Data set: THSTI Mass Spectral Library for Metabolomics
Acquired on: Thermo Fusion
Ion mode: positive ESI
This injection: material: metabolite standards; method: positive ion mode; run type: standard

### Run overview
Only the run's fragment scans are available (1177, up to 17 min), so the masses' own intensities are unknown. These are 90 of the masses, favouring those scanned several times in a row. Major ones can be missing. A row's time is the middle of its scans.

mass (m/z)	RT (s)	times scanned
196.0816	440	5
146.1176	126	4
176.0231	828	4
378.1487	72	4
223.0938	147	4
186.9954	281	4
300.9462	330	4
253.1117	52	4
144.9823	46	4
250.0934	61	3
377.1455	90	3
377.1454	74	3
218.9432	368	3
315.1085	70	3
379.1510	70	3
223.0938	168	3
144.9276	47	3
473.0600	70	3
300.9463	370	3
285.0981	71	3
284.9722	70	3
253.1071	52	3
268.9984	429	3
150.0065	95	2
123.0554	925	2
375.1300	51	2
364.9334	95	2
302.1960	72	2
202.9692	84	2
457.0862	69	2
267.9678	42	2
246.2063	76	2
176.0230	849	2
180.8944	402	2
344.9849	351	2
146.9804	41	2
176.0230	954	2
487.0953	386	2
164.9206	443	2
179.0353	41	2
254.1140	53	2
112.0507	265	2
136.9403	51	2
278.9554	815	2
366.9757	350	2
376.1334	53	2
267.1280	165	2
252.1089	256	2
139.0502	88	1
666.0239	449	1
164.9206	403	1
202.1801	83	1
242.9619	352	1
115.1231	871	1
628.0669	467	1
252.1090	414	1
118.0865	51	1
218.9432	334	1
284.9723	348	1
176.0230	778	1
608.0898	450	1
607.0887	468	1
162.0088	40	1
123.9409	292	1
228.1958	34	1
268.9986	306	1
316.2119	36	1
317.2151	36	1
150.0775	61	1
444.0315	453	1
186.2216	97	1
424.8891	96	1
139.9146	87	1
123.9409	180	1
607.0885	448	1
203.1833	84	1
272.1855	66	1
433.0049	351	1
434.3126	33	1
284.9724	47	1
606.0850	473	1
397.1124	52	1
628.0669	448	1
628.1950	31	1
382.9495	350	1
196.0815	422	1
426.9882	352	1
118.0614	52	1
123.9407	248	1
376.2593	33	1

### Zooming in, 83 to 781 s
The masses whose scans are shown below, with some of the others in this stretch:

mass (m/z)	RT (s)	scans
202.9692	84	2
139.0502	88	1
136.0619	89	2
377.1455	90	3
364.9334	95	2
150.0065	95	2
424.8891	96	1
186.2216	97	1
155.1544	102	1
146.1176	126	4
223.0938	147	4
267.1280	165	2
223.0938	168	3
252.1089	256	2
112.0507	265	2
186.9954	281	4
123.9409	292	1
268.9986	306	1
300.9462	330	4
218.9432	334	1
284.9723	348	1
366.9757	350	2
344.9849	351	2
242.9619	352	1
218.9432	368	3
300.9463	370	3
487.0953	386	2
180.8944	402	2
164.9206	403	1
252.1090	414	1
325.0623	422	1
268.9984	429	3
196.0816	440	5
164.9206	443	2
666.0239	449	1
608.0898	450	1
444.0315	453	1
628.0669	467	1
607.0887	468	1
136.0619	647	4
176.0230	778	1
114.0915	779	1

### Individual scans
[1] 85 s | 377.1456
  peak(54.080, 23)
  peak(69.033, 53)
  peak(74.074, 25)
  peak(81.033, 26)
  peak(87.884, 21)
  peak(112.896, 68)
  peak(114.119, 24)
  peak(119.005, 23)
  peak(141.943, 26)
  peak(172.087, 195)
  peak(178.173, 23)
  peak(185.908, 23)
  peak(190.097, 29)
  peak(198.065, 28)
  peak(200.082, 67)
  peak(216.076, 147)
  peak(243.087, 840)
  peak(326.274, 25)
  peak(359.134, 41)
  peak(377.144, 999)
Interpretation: Riboflavin, Cc1cc2nc3c(=O)[nH]c(=O)nc-3n(CC(O)C(O)C(O)CO)c2cc1C; C17H20N4O6, [M+H]+. No standard was run.
Candidates for C17H20N4O6 [M+H]+, with the chance of each: Riboflavin, Cc1cc2nc3c(=O)[nH]c(=O)nc-3n(CC(O)C(O)C(O)CO)c2cc1C 92%; not listed 8%
Peak assignments: 69.033: C4H5O+; 172.087: C10H10N3+; 200.082: C11H10N3O+; 216.076: C11H10N3O2+; 377.144: C17H21N4O6+ (precursor)

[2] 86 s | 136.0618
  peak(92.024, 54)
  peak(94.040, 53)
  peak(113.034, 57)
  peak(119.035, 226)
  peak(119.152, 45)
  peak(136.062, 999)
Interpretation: The ion is C5H6N5+.
Peak assignments: 92.024: C4H2N3+ (loss of CH4N2); 94.040: C4H4N3+ (loss of CH2N2); 119.035: C5H3N4+ (loss of NH3); 136.062: C5H6N5+ (precursor)

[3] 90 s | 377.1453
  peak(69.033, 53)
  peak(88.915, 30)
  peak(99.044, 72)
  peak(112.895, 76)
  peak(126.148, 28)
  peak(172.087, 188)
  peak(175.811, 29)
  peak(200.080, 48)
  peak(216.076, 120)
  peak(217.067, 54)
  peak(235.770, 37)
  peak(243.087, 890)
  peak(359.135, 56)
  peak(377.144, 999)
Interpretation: Neutral formula C17H20N4O6 ([M+H]+); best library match Riboflavin, SMILES Cc1cc2c(cc1C)nc1c(=O)[nH]c(=O)nc-1n2CC(O)C(O)C(O)CO. Stereochemistry is not determined.
Peak assignments: 69.033: C4H5O+; 99.044: C5H7O2+; 172.087: C10H10N3+; 216.076: C11H10N3O2+; 243.087: C11H15O6+; 359.135: C17H19N4O5+ (loss of H2O); 377.144: C17H21N4O6+ (precursor)

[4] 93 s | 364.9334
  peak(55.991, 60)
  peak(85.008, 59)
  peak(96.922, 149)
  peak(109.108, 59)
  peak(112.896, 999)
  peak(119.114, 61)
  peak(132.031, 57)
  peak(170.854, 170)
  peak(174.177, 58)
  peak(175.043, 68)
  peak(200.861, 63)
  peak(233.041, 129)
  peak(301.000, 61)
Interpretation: Reads as inorganic or metal-containing ion.

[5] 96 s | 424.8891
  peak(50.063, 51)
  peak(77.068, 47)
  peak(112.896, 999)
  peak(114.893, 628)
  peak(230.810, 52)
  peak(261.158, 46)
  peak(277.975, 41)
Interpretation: Reads as inorganic or metal-containing ion.

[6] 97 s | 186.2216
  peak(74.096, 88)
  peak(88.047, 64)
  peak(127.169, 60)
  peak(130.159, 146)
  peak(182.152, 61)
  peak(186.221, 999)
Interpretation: The ion is C12H28N+.
Peak assignments: 74.096: C4H12N+; 130.159: C8H20N+ (loss of C4H8); 186.221: C12H28N+ (precursor)

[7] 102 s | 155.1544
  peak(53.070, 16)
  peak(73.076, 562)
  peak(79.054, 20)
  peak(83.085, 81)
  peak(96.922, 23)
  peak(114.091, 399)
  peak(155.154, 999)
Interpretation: The ion is C9H19N2+.
Candidates for C9H18N2 [M+H]+, with the chance of each: N'-cyclohexyl-N,N-dimethylmethanimidamide, CN(C)C=NC1CCCCC1 14%; N'-cyclohexylpropanimidamide, CCC(N)=NC1CCCCC1 11%; N-cyclohexyl-N-methylethanimidamide, CC(=N)N(C)C1CCCCC1 3%; not listed 72%
Peak assignments: 73.076: C3H9N2+ (loss of C6H10); 83.085: C6H11+ (loss of C3H8N2); 155.154: C9H19N2+ (precursor)

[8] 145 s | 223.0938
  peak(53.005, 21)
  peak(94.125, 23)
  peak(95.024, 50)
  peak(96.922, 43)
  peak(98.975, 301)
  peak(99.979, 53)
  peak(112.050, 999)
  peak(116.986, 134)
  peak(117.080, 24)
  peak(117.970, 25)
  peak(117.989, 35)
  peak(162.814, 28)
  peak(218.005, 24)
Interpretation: The ion is C8H11N6O2+.
Peak assignments: 95.024: C4H3N2O+; 112.050: C4H6N3O+

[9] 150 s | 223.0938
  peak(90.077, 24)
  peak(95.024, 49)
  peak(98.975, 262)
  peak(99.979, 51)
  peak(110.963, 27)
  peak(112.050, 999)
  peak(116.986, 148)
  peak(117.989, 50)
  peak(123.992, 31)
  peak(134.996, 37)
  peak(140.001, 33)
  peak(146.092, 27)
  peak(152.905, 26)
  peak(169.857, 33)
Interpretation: The ion is C8H11N6O2+.
Peak assignments: 95.024: C4H3N2O+; 112.050: C4H6N3O+

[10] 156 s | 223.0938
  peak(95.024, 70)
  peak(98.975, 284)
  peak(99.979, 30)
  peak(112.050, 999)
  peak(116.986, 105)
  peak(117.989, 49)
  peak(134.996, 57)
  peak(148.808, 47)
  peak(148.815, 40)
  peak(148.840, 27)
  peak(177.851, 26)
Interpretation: The ion is C8H11N6O2+. Likely class: Diazines.
Peak assignments: 95.024: C4H3N2O+; 112.050: C4H6N3O+

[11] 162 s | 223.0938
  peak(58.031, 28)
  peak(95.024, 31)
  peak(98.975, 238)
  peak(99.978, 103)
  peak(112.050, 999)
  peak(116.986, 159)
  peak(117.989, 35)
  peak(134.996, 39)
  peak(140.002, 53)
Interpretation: The ion is C8H11N6O2+.
Peak assignments: 112.050: C4H6N3O+

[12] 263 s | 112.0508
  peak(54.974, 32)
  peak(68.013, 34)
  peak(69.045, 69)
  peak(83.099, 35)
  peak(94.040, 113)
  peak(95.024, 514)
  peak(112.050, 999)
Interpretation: Tentatively Cytosine, N=c1ccnc(O)[nH]1 (C4H5N3O, [M+H]+).
Candidates for C4H5N3O [M+H]+, with the chance of each: Cytosine, N=c1ccnc(O)[nH]1 67%; not listed 33%
Peak assignments: 68.013: C3H2NO+ (loss of CH4N2); 69.045: C3H5N2+ (loss of HNCO); 94.040: C4H4N3+ (loss of H2O); 95.024: C4H3N2O+ (loss of NH3); 112.050: C4H6N3O+ (precursor)

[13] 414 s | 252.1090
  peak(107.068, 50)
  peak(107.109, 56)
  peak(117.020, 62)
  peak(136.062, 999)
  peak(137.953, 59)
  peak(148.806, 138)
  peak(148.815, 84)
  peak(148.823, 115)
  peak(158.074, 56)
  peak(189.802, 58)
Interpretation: Tentative composition C10H14N5O3+.
Candidates for C10H13N5O3 [M+H]+, with the chance of each: cordycepin, Nc1ncnc2c1ncn2C1OC(CO)CC1O 34%; not listed 66%
Peak assignments: 136.062: C5H6N5+

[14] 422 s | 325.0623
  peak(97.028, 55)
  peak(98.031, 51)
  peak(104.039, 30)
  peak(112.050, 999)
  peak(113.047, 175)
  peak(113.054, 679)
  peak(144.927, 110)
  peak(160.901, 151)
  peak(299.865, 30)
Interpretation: Small ions: 112.050 C4H6N3O+, 97.028 C5H5O2+.

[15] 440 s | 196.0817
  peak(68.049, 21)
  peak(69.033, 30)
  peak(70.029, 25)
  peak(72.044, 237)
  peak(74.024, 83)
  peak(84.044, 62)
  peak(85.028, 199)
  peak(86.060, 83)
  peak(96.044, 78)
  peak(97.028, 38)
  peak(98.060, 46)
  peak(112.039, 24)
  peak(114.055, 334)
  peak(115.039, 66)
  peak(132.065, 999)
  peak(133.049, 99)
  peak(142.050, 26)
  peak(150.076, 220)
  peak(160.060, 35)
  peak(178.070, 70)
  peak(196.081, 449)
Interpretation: [M+H]+ of Glucosaminate (C6H13NO6); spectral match. NC(C(=O)O)C(O)C(O)C(O)CO.
Peak assignments: 68.049: C4H6N+; 69.033: C4H5O+; 70.029: C3H4NO+; 72.044: C3H6NO+; 74.024: C2H4NO2+; 84.044: C4H6NO+; 85.028: C4H5O2+; 86.060: C4H8NO+; 96.044: C5H6NO+; 97.028: C5H5O2+; 98.060: C5H8NO+; 112.039: C5H6NO2+; 114.055: C5H8NO2+; 115.039: C5H7O3+; 132.065: C5H10NO3+ (loss of CH2O2 + H2O); 133.049: C5H9O4+ (loss of CH5NO2); 142.050: C6H8NO3+ (loss of 3 H2O); 150.076: C5H12NO4+ (loss of CH2O2); 160.060: C6H10NO4+ (loss of 2 H2O); 178.070: C6H12NO5+ (loss of H2O); 196.081: C6H14NO6+ (precursor)

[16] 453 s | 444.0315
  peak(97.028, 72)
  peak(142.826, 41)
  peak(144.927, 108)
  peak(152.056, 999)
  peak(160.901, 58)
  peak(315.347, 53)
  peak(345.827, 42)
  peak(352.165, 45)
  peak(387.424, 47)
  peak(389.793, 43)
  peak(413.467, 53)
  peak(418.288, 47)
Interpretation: [M+H]+ of C10H15N5O11P2; a weak lead is Guanosine diphosphate, Nc1nc(=O)c2ncn(C3OC(COP(=O)(O)OP(=O)(O)O)C(O)C3O)c2[nH]1 or something close to it.
Candidates for C10H15N5O11P2 [M+H]+, with the chance of each: Guanosine diphosphate, Nc1nc(=O)c2ncn(C3OC(COP(=O)(O)OP(=O)(O)O)C(O)C3O)c2[nH]1 43%; not listed 57%
Peak assignments: 97.028: C5H5O2+

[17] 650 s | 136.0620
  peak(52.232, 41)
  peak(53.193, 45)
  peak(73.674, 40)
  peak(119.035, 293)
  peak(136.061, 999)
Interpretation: The ion is C5H6N5+. This scan alone may not settle the call.
Peak assignments: 119.035: C5H3N4+ (loss of NH3); 136.061: C5H6N5+ (precursor)

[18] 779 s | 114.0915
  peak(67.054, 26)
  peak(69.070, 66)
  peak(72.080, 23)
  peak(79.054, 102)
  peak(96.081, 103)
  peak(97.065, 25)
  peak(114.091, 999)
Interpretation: Neutral formula C6H11NO ([M+H]+); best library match Caprolactam, SMILES C1CCCCNC1=O. The spectrum does not separate it from Cyclohexanone oxime (ON=C1CCCCC1).
Peak assignments: 67.054: C5H7+ (loss of CH5NO); 69.070: C5H9+ (loss of CH3NO); 72.080: C4H10N+ (loss of C2H2O); 79.054: C6H7+ (loss of H2O + NH3); 96.081: C6H10N+ (loss of H2O); 97.065: C6H9O+ (loss of NH3); 114.091: C6H12NO+ (precursor)

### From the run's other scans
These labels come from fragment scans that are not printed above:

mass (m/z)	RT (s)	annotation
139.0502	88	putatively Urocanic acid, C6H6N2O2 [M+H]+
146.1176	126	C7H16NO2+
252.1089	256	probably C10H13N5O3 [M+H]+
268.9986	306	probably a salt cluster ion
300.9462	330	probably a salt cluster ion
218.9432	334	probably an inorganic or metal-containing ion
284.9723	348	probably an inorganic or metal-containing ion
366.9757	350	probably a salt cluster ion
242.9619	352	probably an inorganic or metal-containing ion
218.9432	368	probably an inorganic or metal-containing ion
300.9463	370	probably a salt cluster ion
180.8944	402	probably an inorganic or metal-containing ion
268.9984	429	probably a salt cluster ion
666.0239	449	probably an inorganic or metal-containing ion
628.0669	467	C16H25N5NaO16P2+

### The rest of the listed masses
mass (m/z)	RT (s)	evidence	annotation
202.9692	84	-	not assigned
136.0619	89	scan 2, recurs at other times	C5H6N5+ (perhaps background, or a peak's tail)
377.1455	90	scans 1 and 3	Riboflavin, C17H20N4O6 [M+H]+
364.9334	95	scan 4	probably an inorganic or metal-containing ion
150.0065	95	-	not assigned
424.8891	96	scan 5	probably an inorganic or metal-containing ion
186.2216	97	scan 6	C12H28N+
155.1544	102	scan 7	C9H19N2+
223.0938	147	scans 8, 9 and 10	C8H11N6O2+
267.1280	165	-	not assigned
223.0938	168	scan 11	C8H11N6O2+
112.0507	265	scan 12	tentatively Cytosine, C4H5N3O [M+H]+
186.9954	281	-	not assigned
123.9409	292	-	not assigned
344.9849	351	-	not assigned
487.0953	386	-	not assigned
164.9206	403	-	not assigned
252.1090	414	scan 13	tentatively C10H14N5O3+
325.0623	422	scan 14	not assigned
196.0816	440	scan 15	putatively Glucosaminate, C6H13NO6 [M+H]+
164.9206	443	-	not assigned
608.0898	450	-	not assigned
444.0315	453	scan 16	tentatively Guanosine diphosphate or an isomer, C10H15N5O11P2 [M+H]+
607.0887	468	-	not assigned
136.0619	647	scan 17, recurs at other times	probably C5H6N5+ (perhaps background, or a peak's tail)
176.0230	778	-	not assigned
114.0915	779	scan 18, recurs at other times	putatively Caprolactam or an isomer, C6H11NO [M+H]+, usually a lab contaminant (perhaps background, or a peak's tail)